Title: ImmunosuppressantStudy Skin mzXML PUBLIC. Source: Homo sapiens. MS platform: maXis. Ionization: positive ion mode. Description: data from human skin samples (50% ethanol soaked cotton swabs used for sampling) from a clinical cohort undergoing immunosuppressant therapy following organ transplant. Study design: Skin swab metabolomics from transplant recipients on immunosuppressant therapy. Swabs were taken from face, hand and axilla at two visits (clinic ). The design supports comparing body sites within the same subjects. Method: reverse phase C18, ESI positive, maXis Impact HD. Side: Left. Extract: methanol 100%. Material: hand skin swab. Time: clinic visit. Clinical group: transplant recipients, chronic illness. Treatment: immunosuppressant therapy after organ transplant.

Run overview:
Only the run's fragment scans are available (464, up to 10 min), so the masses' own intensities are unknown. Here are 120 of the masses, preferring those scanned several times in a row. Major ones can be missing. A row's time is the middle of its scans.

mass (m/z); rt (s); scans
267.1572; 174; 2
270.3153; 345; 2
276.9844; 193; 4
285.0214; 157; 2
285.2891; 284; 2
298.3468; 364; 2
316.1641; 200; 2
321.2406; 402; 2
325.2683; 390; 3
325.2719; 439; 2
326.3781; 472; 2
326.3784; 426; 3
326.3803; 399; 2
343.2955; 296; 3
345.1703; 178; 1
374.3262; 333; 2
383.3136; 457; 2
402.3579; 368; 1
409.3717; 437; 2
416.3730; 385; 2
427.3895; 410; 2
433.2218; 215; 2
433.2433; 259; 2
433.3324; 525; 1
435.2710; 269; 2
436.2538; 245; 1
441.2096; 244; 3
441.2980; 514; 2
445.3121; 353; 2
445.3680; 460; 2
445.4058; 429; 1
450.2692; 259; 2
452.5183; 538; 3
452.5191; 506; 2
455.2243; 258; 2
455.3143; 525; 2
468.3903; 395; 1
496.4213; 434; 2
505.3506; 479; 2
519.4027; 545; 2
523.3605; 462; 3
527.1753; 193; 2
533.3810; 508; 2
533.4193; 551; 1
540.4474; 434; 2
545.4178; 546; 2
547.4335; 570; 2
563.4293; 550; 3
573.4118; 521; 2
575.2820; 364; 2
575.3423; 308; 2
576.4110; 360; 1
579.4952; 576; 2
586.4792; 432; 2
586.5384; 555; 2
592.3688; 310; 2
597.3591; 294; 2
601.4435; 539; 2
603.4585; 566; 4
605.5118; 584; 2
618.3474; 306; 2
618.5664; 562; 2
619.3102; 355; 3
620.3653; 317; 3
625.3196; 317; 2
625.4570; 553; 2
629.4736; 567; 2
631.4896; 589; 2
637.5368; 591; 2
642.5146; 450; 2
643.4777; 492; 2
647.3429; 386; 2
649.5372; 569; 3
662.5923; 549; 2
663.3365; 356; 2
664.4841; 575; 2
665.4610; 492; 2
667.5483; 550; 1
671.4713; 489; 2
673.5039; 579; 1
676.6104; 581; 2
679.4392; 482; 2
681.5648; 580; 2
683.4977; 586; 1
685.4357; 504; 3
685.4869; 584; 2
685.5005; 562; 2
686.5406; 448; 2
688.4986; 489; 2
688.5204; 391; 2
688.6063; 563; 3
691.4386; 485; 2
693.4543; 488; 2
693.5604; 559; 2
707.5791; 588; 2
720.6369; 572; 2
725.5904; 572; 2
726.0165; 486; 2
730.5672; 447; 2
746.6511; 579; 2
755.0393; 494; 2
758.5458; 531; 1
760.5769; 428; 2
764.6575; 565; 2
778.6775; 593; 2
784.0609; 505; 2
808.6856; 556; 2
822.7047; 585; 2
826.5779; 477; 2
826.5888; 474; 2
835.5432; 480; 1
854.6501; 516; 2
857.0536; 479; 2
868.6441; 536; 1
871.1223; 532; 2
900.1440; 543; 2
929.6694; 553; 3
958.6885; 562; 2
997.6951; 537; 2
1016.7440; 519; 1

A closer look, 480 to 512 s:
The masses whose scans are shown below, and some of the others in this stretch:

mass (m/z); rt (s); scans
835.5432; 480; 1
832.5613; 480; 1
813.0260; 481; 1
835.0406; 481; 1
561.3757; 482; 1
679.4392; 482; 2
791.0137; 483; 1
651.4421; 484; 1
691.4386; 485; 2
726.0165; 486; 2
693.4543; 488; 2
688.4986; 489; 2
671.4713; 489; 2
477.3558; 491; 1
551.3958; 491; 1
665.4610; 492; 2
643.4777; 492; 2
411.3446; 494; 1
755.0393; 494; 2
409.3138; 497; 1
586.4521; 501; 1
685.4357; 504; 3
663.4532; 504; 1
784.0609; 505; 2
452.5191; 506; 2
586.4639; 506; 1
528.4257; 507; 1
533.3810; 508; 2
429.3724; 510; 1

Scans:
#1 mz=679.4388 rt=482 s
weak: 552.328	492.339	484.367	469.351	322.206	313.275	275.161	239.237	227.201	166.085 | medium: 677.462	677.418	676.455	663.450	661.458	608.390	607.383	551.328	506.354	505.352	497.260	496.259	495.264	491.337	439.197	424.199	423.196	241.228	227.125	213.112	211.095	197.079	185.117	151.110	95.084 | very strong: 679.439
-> The ion is C36H64NaO10+. This ion alone may not settle the call.

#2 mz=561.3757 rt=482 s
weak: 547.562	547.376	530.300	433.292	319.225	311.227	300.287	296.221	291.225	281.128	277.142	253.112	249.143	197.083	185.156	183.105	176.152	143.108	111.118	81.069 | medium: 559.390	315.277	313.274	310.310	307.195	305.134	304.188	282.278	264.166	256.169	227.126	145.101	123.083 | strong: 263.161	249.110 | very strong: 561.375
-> Best ion formula, uncertain: C31H54NaO7+. This scan alone may not settle the call.

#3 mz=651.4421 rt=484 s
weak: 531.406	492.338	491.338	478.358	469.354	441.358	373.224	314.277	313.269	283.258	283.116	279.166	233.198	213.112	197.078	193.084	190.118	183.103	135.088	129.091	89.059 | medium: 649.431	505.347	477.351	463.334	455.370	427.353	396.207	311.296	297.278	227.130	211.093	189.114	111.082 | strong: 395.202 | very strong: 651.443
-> By mass alone: 129.091 C7H13O2+, 89.059 C4H9O2+. Possible markers: 89.059 (polyethylene glycol unit).

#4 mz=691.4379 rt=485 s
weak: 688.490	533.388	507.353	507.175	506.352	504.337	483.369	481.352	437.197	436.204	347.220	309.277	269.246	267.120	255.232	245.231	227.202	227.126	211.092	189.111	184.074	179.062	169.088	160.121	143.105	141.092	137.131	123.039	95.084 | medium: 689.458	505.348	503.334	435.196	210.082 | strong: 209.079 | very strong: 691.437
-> Best ion formula, uncertain: C37H64NaO10+.
Annotated peaks:
- 691.437: C37H64NaO10+ (precursor)
- 505.348: C28H50NaO6+
- 347.220: C19H32NaO4+
- 267.120: C12H20NaO5+
- 255.232: C16H31O2+
- 209.079: C9H14NaO4+
- 189.111: C9H17O4+

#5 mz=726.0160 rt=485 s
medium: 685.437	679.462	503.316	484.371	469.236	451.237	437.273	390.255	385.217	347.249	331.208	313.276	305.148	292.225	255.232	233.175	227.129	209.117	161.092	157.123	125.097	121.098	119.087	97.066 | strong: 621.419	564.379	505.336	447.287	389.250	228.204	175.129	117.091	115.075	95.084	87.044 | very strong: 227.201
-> Best ion formula, uncertain: C26H30Br2N7O4S2+.

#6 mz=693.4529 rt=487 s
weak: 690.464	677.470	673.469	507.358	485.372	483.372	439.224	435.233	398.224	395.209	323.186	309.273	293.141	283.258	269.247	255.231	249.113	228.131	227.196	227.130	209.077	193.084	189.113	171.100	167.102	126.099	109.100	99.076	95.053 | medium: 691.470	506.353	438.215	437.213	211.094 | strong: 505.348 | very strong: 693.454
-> Best ion formula, uncertain: C37H66NaO10+.
Annotated peaks:
- 693.454: C37H66NaO10+ (precursor)
- 505.348: C28H50NaO6+
- 437.213: C21H34NaO8+
- 435.233: C22H36NaO7+
- 395.209: C21H31O7+
- 323.186: C18H27O5+
- 269.247: C17H33O2+
- 255.231: C16H31O2+
- 249.113: C14H17O4+
- 211.094: C9H16NaO4+
- 209.077: C9H14NaO4+
- 193.084: C9H14NaO3+
- 189.113: C9H17O4+
- 171.100: C7H16NaO3+

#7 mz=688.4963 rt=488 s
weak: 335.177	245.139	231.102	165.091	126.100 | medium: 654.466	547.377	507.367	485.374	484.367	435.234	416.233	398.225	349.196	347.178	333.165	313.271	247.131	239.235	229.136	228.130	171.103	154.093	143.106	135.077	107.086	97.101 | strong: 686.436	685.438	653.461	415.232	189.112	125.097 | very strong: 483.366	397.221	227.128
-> Best ion formula, uncertain: C37H70NO10+.
Annotated peaks:
- 653.461: C37H65O9+
- 483.366: C28H51O6+
- 415.232: C21H35O8+
- 349.196: C27H25+
- 227.128: C12H19O4+
- 189.112: C9H17O4+
- 107.086: C8H11+
- 97.101: C7H13+

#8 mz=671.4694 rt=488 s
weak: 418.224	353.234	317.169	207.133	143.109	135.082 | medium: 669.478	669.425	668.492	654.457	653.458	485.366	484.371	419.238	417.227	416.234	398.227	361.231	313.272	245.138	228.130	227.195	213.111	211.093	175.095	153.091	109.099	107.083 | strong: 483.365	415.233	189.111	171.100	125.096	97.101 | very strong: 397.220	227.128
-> Best ion formula, uncertain: C37H67O10+.
Annotated peaks:
- 653.458: C37H65O9+
- 415.233: C21H35O8+
- 397.220: C21H33O7+
- 313.272: C19H37O3+
- 245.138: C12H21O5+
- 227.128: C12H19O4+
- 189.111: C9H17O4+
- 153.091: C9H13O2+
- 125.096: C8H13O+
- 97.101: C7H13+

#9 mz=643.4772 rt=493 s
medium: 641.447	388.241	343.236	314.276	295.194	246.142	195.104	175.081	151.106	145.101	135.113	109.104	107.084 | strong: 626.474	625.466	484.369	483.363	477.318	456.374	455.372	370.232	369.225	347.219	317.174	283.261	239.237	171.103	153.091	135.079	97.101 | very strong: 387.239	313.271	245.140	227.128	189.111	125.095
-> The ion is C36H67O9+. This ion alone may not settle the call.

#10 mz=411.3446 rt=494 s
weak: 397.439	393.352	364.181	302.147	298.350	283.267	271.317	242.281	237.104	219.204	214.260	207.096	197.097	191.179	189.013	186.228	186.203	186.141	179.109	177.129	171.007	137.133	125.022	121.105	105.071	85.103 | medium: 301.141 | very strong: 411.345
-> By mass alone: 137.133 C10H17+, 105.071 C8H9+.

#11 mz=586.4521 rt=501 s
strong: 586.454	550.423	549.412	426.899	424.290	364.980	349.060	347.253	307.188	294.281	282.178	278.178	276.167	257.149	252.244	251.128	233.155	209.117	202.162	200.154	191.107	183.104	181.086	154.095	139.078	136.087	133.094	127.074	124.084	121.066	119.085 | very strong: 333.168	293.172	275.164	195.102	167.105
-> By mass alone: 121.066 C8H9O+, 119.085 C9H11+.

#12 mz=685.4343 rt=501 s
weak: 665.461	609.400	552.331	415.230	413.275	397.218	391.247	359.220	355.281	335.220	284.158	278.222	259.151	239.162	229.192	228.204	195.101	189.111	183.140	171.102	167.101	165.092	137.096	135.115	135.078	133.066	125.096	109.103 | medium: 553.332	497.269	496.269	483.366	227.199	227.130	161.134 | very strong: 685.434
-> Best ion formula, uncertain: C42H63NaO4P+. This ion alone may not settle the call.

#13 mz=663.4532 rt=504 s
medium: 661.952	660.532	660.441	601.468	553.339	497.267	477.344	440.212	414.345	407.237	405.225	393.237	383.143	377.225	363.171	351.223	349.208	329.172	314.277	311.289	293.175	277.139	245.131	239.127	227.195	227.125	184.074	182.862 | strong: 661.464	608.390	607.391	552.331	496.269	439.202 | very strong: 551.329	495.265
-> Likely Tris(2,4-di-tert-butylphenyl)phosphate, CC(C)(C)c1ccc(OP(=O)(Oc2ccc(C(C)(C)C)cc2C(C)(C)C)Oc2ccc(C(C)(C)C)cc2C(C)(C)C)c(C(C)(C)C)c1 (C42H63O4P, [M+H]+). Confidence 0.79. Class: Organic phosphoric acids and derivatives.
Structure candidates for C42H63O4P [M+H]+, most likely first:
- Tris(2,4-di-tert-butylphenyl)phosphate, CC(C)(C)c1ccc(OP(=O)(Oc2ccc(C(C)(C)C)cc2C(C)(C)C)Oc2ccc(C(C)(C)C)cc2C(C)(C)C)c(C(C)(C)C)c1: 0.79
- other: 0.21
Annotated peaks:
- 607.391: C38H56O4P+
- 551.329: C34H48O4P+
- 495.265: C30H40O4P+
- 439.202: C26H32O4P+
- 407.237: C23H36O4P+
- 383.143: C22H24O4P+
- 377.225: C22H34O3P+
- 363.171: C20H28O4P+

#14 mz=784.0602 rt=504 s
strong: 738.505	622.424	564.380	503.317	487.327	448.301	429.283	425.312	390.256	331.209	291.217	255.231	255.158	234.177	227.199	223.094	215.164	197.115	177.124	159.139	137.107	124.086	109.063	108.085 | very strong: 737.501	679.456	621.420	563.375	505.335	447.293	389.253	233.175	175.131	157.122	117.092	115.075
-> By mass alone: 137.107 C8H13N2+, 124.086 C6H10N3+.

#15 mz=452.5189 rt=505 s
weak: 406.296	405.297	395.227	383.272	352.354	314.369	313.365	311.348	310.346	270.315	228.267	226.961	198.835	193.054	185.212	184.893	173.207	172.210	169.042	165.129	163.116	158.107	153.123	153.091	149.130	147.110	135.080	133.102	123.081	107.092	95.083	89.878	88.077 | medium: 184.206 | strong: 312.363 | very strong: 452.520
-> Likely formula C31H66N ([M]+, ion C31H66N+). Confidence 0.75.
Structure candidates for C31H66N [M]+, most likely first:
- tris-decyl(methyl)azanium, CCCCCCCCCC[N+](C)(CCCCCCCCCC)CCCCCCCCCC: 0.38
- decyl-dimethyl-nonadecylazanium, CCCCCCCCCCCCCCCCCCC[N+](C)(C)CCCCCCCCCC: 0.03
- other: 0.59
Annotated peaks:
- 452.520: C31H66N+ (precursor)
- 312.363: C21H46N+
- 310.346: C21H44N+
- 270.315: C18H40N+
- 184.206: C12H26N+

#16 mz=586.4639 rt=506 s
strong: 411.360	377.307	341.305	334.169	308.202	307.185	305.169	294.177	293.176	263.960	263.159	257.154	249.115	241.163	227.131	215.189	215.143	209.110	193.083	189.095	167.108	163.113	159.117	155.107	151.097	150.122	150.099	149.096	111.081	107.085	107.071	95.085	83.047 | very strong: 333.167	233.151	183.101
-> By mass alone: 163.113 C11H15O+, 159.117 C12H15+, 111.081 C7H11O+, 107.071 C4H11O3+.

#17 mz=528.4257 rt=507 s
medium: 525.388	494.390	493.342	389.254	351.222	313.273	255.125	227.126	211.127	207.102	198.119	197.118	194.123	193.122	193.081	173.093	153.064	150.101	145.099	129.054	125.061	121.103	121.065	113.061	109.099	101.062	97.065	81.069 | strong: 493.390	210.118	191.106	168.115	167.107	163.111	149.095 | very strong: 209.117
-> Best ion formula, uncertain: C30H58NO6+. This scan alone may not settle the call. Confidence 0.74.
Annotated peaks:
- 493.390: C30H53O5+
- 313.273: C19H37O3+
- 209.117: C12H17O3+
- 207.102: C12H15O3+
- 197.118: C11H17O3+
- 193.122: C12H17O2+
- 191.106: C12H15O2+
- 167.107: C10H15O2+
- 129.054: C6H9O3+
- 121.065: C8H9O+
- 97.065: C6H9O+

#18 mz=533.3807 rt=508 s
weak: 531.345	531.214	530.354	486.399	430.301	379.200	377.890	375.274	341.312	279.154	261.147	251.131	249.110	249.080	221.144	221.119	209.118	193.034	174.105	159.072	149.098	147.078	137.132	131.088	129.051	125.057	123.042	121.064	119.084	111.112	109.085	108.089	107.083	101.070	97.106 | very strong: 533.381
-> Best ion formula, uncertain: C30H54NaO6+.

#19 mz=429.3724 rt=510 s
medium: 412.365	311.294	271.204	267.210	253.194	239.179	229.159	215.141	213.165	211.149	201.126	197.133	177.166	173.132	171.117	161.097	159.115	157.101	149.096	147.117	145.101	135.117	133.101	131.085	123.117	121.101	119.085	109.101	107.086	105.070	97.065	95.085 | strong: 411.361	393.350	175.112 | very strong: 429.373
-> Likely formula C29H48O2 ([M+H]+, ion C29H49O2+). Confidence 0.85.
Structure candidates for C29H48O2 [M+H]+, most likely first:
- CCC(CCC(C)C1CCC2C3C(=O)C=C4CC(O)CCC4(C)C3CCC12C)C(C)C: 0.24
- 6alpha-hydroxystigmast-4-en-3-one, CCC(CCC(C)C1CCC2C3CC(O)C4=CC(=O)CCC4(C)C3CCC12C)C(C)C: 0.10
- CCC(CCC(C)C1CCC2C3C(C=O)=C4CC(O)CCC4(C)C3CCC12C)C(C)C: 0.05
- other: 0.61
Annotated peaks:
- 429.373: C29H49O2+ (precursor)
- 411.361: C29H47O+
- 393.350: C29H45+
- 311.294: C20H39O2+
- 229.159: C16H21O+
- 213.165: C16H21+
- 211.149: C16H19+
- 197.133: C15H17+
- 175.112: C12H15O+
- 173.132: C13H17+
- 171.117: C13H15+
- 161.097: C11H13O+
- 157.101: C12H13+
- 149.096: C10H13O+
- 147.117: C11H15+
- 145.101: C11H13+
- 135.117: C10H15+
- 133.101: C10H13+
- 131.085: C10H11+
- 123.117: C9H15+
- 121.101: C9H13+
- 119.085: C9H11+
- 109.101: C8H13+
- 107.086: C8H11+
- 105.070: C8H9+
- 97.065: C6H9O+
- 95.085: C7H11+

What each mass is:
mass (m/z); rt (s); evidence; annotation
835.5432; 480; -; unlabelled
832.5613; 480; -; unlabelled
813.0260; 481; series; likely a PEG-type polymer or detergent, one of a series 44.026 Da apart in neutral mass
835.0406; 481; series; likely a PEG-type polymer or detergent, one of a series 44.026 Da apart in neutral mass
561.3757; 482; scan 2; tentatively C31H54NaO7+
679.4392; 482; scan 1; probably C36H64NaO10+
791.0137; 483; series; likely a PEG-type polymer or detergent, one of a series 44.026 Da apart in neutral mass
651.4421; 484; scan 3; unlabelled
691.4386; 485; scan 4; tentatively C37H64NaO10+
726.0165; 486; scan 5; tentatively C26H30Br2N7O4S2+
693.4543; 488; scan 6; tentatively C37H66NaO10+
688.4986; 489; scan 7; tentatively C37H70NO10+
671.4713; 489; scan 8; tentatively C37H67O10+
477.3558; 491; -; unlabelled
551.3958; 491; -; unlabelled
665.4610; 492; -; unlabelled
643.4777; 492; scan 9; probably C36H67O9+
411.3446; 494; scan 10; unlabelled
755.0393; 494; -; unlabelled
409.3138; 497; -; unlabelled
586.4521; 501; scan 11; unlabelled
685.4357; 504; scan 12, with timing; probably [M+Na]+ of the molecule that gives 663.4532 (likely Tris(2,4-di-tert-butylphenyl)phosphate), usually a lab contaminant
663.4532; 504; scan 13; likely Tris(2,4-di-tert-butylphenyl)phosphate, C42H63O4P [M+H]+, usually a lab contaminant
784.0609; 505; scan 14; unlabelled
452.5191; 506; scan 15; probably C31H66N [M]+
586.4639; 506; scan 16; unlabelled
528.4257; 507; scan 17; tentatively C30H58NO6+
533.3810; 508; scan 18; tentatively C30H54NaO6+
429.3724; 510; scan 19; probably C29H48O2 [M+H]+

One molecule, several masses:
- At 504 s, 2 masses probably come from one molecule, likely Tris(2,4-di-tert-butylphenyl)phosphate (C42H63O4P), usually a lab contaminant: 663.4532 [M+H]+ and 685.4357 [M+Na]+.